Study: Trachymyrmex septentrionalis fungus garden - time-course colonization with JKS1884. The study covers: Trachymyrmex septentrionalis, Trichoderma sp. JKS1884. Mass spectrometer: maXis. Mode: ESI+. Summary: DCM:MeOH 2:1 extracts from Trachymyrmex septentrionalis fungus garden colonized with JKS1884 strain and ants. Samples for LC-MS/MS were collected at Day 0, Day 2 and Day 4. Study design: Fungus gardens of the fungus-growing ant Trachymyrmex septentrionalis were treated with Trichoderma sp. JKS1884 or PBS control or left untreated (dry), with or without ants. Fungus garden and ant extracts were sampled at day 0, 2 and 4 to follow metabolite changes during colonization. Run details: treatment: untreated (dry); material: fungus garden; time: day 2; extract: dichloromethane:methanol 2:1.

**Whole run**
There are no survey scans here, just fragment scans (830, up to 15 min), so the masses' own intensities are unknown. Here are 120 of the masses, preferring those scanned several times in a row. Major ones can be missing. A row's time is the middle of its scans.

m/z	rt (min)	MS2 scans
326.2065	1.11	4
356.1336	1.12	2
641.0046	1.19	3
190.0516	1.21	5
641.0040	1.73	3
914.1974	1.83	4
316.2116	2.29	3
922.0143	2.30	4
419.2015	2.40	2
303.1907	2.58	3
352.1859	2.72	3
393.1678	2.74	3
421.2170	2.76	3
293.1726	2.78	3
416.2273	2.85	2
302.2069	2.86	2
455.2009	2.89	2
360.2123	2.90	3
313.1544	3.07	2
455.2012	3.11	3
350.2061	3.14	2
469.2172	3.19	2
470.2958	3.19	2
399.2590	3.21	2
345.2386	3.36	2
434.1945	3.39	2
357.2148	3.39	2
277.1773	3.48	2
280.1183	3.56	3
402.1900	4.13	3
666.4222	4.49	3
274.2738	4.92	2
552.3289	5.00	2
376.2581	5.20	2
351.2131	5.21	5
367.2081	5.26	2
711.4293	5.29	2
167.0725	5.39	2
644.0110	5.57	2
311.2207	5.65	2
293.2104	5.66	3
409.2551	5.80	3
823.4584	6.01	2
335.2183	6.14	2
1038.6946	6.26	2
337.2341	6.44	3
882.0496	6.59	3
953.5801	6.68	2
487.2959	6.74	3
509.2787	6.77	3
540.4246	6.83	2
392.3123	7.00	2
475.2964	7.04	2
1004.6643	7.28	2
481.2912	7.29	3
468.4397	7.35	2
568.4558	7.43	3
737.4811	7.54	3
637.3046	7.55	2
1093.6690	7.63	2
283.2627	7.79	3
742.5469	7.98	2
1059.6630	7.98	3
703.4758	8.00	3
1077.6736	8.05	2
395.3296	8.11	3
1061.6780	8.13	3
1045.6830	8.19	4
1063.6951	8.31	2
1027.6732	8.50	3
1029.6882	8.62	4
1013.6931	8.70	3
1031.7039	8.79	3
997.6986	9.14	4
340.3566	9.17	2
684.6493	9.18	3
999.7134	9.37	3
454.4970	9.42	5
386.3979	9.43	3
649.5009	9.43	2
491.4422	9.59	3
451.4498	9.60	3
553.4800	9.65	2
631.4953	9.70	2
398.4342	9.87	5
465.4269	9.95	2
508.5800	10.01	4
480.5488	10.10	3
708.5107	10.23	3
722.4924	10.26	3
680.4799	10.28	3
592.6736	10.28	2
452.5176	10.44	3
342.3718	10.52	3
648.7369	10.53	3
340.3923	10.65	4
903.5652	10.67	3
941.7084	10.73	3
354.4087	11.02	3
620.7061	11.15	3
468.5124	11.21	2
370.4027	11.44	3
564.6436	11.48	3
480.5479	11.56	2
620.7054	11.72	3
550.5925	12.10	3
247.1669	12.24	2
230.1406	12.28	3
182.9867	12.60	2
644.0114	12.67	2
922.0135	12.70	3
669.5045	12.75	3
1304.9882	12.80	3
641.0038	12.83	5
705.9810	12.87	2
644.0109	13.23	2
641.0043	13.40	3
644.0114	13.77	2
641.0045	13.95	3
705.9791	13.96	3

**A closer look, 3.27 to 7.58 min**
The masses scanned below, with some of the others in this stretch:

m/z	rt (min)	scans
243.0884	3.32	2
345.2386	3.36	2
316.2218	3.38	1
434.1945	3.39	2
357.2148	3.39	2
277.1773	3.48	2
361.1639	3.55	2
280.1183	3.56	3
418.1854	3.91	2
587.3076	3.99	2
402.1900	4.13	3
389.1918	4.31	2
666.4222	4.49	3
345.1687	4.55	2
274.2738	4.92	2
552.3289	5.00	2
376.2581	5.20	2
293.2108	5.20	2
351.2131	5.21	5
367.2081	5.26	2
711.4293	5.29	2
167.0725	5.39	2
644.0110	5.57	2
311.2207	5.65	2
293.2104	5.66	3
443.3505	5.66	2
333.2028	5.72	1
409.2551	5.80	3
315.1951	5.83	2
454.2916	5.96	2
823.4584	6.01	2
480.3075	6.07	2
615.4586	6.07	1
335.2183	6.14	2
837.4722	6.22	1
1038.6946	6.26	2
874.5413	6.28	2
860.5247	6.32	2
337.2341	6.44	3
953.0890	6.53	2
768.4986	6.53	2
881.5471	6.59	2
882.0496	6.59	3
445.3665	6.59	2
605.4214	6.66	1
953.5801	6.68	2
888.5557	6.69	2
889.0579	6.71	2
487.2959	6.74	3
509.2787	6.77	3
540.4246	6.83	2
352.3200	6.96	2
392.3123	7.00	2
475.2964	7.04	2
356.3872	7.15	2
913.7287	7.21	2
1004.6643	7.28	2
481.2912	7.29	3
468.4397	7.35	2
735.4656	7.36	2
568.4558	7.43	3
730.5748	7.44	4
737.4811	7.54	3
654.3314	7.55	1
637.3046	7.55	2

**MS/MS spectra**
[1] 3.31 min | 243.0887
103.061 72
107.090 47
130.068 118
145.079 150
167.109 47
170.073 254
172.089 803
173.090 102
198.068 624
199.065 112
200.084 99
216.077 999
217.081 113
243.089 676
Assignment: Fragments: 216.077 C11H10N3O2+, 198.068 C11H8N3O+. [M+H]+ of lumichrome (C12H10N4O2); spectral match. Cc1cc2nc3nc(O)nc(O)c3nc2cc1C

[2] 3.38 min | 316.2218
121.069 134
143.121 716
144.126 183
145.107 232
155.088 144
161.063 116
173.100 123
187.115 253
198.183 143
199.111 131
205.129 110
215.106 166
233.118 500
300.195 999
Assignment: Best ion formula, uncertain: C15H30N3O4+. This spectrum alone may not be enough to confirm it. Much of the strong signal is not assigned to this ion.

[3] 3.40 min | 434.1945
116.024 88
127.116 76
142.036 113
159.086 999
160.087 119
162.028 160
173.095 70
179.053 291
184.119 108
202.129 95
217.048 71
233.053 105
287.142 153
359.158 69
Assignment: Ion formula C18H32N3O7S+; adduct and structure open. A better scan would help confirm this.

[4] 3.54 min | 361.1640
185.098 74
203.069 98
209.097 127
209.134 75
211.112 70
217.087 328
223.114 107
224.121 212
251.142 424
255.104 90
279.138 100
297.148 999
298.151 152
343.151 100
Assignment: C20H25O6+; most likely C20H24O6 as [M+H]+. No structure assigned. (p = 0.94)

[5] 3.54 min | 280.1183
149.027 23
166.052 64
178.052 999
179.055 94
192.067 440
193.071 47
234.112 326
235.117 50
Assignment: C14H18NO5+; most likely C14H17NO5 as [M+H]+. No structure assigned. (p = 1.00).
Candidates for C14H17NO5 [M+H]+, with the chance of each: CC(C)CC(C(=O)O)N1Cc2c(O)cc(O)cc2C1=O (in silico) 0.22 | not listed 0.78

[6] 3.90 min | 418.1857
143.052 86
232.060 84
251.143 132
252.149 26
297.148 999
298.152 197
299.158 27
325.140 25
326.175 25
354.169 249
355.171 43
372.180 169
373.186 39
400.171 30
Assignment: Best ion formula, uncertain: C22H28NO7+. A better scan would help confirm this. (p = 0.80)

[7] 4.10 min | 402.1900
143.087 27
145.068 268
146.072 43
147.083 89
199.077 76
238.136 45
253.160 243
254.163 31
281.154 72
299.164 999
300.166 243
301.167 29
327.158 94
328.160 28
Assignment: Best ion formula, uncertain: C22H28NO6+. A better scan would help confirm this.

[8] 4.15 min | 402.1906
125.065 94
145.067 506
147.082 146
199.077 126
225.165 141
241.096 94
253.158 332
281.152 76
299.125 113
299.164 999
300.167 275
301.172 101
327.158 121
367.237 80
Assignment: Best ion formula, uncertain: C22H28NO6+. A better scan would help confirm this. (p = 0.73)

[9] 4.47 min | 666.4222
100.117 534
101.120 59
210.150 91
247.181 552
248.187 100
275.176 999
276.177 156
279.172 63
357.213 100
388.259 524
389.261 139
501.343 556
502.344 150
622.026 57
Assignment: C37H56N5O6+; most likely C37H55N5O6 as [M+H]+. No structure assigned. (p = 0.81) Class: Carboxylic acids and derivatives.

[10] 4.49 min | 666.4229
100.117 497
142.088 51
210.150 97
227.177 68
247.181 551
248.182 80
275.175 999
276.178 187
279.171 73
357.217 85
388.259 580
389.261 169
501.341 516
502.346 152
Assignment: Peaks explained: 501.341 C34H45O3+, 247.181 C15H23N2O+. C37H56N5O6+; most likely C37H55N5O6 as [M+H]+. No structure assigned. (p = 0.81)

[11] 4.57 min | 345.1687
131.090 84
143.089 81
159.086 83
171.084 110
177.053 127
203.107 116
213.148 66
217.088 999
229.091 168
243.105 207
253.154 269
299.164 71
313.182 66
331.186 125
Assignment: C20H25O5+; most likely C20H24O5 as [M+H]+. No structure assigned. (p = 0.82)

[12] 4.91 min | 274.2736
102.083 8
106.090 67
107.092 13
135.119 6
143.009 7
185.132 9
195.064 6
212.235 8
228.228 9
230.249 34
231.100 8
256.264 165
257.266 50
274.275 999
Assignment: Losses from the precursor: H2O to 256.264. Ion formula C16H36NO2+; adduct and structure open. A better scan would help confirm this. (p = 0.95).
Candidates, with the chance of each: Palmitic acid, CCCCCCCCCCCCCCCC(=O)O as [M+NH4]+ 0.20 | Lauryldiethanolamine, CCCCCCCCCCCCN(CCO)CCO as [M+H]+ 0.07 | not listed 0.73

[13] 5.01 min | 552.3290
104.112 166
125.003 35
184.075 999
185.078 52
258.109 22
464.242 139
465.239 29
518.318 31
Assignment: C26H51NO9P+; most likely C26H50NO9P as [M+H]+. No structure assigned. (p = 0.98)

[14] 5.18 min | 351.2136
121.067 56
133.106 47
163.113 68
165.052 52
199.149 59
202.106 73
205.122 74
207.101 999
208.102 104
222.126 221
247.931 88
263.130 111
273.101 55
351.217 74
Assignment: C18H32NaO5+; most likely C18H32O5 as [M+Na]+. No structure assigned. A better scan would help confirm this. (p = 0.90)

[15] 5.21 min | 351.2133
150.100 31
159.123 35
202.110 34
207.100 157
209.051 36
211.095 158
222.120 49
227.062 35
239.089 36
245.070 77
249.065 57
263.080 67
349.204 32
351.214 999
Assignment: Ion formula C18H32NaO5+; adduct and structure open. A better scan would help confirm this.

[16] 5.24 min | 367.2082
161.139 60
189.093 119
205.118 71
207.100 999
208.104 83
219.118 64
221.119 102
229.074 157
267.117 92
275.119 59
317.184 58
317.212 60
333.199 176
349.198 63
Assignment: Best ion formula, uncertain: C18H32NaO6+. (p = 0.68)

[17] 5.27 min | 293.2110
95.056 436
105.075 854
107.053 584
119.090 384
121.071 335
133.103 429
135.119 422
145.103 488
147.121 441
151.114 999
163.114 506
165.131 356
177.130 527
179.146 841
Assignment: Ion formula C18H29O3+; adduct and structure open. A better scan would help confirm this. Much of the strong signal is not assigned to this ion.

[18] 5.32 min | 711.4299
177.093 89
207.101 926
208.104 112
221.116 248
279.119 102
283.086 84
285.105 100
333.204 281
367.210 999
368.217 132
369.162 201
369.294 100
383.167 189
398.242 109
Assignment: Best ion formula, uncertain: C36H64NaO12+. This ion alone may not settle the call. (p = 0.72)

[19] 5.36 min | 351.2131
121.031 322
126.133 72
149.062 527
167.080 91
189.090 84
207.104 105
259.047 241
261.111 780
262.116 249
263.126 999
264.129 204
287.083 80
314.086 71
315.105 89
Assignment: Best ion formula, uncertain: C18H32NaO5+. A better scan would help confirm this. Much of the strong signal is not assigned to this ion.

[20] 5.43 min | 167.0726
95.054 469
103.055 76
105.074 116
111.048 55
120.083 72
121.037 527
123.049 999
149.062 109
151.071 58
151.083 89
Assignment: Losses from the precursor: H2O to 149.062. By mass alone: 103.055 C8H7+. No formula scored well. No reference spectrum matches.

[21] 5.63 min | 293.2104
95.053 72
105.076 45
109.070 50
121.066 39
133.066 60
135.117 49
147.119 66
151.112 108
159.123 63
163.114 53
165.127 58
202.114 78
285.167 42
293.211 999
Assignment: C18H29O3+; most likely C18H28O3 as [M+H]+. No structure assigned.

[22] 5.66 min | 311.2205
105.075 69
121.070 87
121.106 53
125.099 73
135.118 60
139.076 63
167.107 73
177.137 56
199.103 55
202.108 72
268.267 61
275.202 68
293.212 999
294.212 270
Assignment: Losses from the precursor: H2O to 293.212. Fragments: 293.212 C18H29O3+, 275.202 C18H27O2+, 167.107 C10H15O2+, 139.076 C8H11O2+, 135.118 C10H15+. C18H31O4+; most likely C18H30O4 as [M+H]+. No structure assigned. (p = 0.83)

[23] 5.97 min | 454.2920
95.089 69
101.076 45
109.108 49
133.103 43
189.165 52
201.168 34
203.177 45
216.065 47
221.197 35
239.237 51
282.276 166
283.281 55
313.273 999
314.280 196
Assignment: Level 3: LPE 16:0 | C21H44NO7P | [M+H]+.

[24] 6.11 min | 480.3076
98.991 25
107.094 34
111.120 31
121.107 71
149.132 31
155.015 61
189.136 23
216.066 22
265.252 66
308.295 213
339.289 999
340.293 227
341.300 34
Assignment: Lipid: LPE 18:1 (C23H46NO7P, [M+H]+).

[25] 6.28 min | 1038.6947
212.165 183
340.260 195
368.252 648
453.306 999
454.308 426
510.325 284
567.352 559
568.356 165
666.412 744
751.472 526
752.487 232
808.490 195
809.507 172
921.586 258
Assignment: C50H92N11O12+; most likely C50H91N11O12 as [M+H]+. No structure assigned. (p = 0.94). Class: Polypeptides.
Candidates for C50H91N11O12 [M+H]+, with the chance of each: CCCCCCCC(=O)NC(C)(C)C(=O)NCC(=O)NC(C(=O)NC(C)(C)C(=O)NCC(=O)NCC(=O)NC(C(=O)NC(C)(C)C(=O)NCC(=O)NC(C(=O)NC(CO)CC(C)C)C(C)CC)C(C)C)C(C)C 0.48 | not listed 0.52

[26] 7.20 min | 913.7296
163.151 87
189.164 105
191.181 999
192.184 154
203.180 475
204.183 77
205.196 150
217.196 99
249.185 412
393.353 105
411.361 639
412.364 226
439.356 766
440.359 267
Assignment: Assigned ions: 393.353 C29H45+, 249.185 C16H25O2+, 205.196 C15H25+, 203.180 C15H23+, 191.181 C14H23+, 189.164 C14H21+. Ion formula C60H97O6+; adduct and structure open. (p = 0.96)

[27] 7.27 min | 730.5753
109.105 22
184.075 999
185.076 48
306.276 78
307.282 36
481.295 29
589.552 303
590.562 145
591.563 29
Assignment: Ion formula C41H81NO7P+; adduct and structure open. (p = 0.99)

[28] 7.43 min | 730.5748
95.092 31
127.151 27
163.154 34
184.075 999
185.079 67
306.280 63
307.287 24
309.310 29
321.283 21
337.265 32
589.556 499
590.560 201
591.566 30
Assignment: Peaks explained: 589.556 C39H73O3+, 306.280 C20H36NO+, 184.075 C5H15NO4P+. Ion formula C41H81NO7P+; adduct and structure open. (p = 0.99)

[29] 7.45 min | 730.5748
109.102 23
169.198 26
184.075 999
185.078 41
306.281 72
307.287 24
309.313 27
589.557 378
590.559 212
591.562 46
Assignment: Ion formula C41H81NO7P+; adduct and structure open. (p = 0.99)

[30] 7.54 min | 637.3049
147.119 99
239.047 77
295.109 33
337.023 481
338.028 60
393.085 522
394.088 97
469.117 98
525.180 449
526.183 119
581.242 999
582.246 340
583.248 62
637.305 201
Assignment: Fragment formulas: 581.242 C29H43O8P2+, 525.180 C25H35O8P2+, 469.117 C21H27O8P2+. Best ion formula, uncertain: C33H51O8P2+.

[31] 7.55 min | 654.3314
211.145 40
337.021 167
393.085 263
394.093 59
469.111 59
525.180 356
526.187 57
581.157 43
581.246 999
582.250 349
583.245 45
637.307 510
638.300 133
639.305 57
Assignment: Losses from the precursor: NH3 to 637.307. [M+NH4]+ of C33H50O8P2; best candidate, uncertain: CC(C)(C)c1ccc(OP2(=O)OCC3(CO2)COP(=O)(Oc2ccc(C(C)(C)C)cc2C(C)(C)C)OC3)c(C(C)(C)C)c1. A better scan would help confirm this. (p = 0.60).
Candidates for C33H50O8P2 [M+NH4]+, with the chance of each: CC(C)(C)c1ccc(OP2(=O)OCC3(CO2)COP(=O)(Oc2ccc(C(C)(C)C)cc2C(C)(C)C)OC3)c(C(C)(C)C)c1 0.60 | not listed 0.40

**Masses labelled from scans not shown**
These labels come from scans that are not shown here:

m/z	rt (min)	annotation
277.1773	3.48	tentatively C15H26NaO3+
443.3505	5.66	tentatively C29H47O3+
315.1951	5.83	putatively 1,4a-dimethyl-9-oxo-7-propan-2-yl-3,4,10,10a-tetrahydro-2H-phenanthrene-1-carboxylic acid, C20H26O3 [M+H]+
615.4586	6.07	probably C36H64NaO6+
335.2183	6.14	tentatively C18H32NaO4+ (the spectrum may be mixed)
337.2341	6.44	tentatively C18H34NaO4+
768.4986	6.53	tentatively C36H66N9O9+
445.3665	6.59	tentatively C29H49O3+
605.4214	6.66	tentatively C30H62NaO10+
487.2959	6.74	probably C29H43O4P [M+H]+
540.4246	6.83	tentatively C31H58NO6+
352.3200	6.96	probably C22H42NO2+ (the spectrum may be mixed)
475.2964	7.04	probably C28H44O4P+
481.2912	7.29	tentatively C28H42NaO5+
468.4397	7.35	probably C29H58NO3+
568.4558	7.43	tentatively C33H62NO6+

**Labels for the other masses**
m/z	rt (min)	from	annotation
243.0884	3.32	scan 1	putatively lumichrome, C12H10N4O2 [M+H]+
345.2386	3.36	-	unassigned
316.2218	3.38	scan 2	tentatively C15H30N3O4+ (the spectrum may be mixed)
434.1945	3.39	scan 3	probably C18H32N3O7S+
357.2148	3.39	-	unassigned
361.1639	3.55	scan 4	probably C20H24O6 [M+H]+
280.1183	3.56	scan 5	probably C14H17NO5 [M+H]+
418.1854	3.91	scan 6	tentatively C22H28NO7+
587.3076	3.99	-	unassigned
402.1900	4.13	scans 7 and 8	tentatively C22H28NO6+
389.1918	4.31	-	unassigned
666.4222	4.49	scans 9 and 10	probably C37H55N5O6 [M+H]+
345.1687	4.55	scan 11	probably C20H24O5 [M+H]+
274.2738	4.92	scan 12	probably C16H36NO2+
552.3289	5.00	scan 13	probably C26H50NO9P [M+H]+
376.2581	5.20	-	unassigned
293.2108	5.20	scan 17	probably C18H29O3+ (the spectrum may be mixed)
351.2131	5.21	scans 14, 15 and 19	probably C18H32O5 [M+Na]+
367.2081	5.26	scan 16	tentatively C18H32NaO6+
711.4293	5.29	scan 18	tentatively C36H64NaO12+
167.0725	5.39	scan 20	unassigned
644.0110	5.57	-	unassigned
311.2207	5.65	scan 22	probably C18H30O4 [M+H]+
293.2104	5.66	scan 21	probably C18H28O3 [M+H]+
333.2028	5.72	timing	probably [M+Na]+ of the molecule that gives 311.2207 (C18H30O4)
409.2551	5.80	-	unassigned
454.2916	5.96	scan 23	LPE 16:0, C21H44NO7P [M+H]+
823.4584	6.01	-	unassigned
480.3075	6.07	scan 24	LPE 18:1, C23H46NO7P [M+H]+
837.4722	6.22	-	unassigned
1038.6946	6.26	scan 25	probably C50H91N11O12 [M+H]+
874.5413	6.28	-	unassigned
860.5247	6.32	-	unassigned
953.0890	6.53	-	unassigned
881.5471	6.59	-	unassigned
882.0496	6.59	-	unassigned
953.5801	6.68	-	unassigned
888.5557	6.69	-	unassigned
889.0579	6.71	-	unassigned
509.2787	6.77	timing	probably [M+Na]+ of the molecule that gives 487.2959 (C29H43O4P)
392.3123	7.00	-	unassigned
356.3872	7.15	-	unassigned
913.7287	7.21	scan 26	C60H97O6+
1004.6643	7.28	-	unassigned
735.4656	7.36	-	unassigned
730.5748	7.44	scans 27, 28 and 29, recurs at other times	C41H81NO7P+ (perhaps background, or a peak's tail)
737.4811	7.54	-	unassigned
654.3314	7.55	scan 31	tentatively CC(C)(C)c1ccc(OP2(=O)OCC3(CO2)COP(=O)(Oc2ccc(C(C)(C)C)cc2C(C)(C)C)OC3)c(C(C)(C)C)c1, C33H50O8P2 [M+NH4]+, usually a lab contaminant
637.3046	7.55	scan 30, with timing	probably [M+H]+ of the molecule that gives 654.3314 (C33H50O8P2), usually a lab contaminant

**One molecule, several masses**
- At 5.65 min, 2 masses probably come from one molecule, C18H30O4: 311.2207 [M+H]+ and 333.2028 [M+Na]+.
- At 6.74 min, 2 masses probably come from one molecule, C29H43O4P: 487.2959 [M+H]+ and 509.2787 [M+Na]+.
- At 7.55 min, 2 masses probably come from one molecule, tentatively CC(C)(C)c1ccc(OP2(=O)OCC3(CO2)COP(=O)(Oc2ccc(C(C)(C)C)cc2C(C)(C)C)OC3)c(C(C)(C)C)c1 (C33H50O8P2), usually a lab contaminant: 654.3314 [M+NH4]+ and 637.3046 [M+H]+.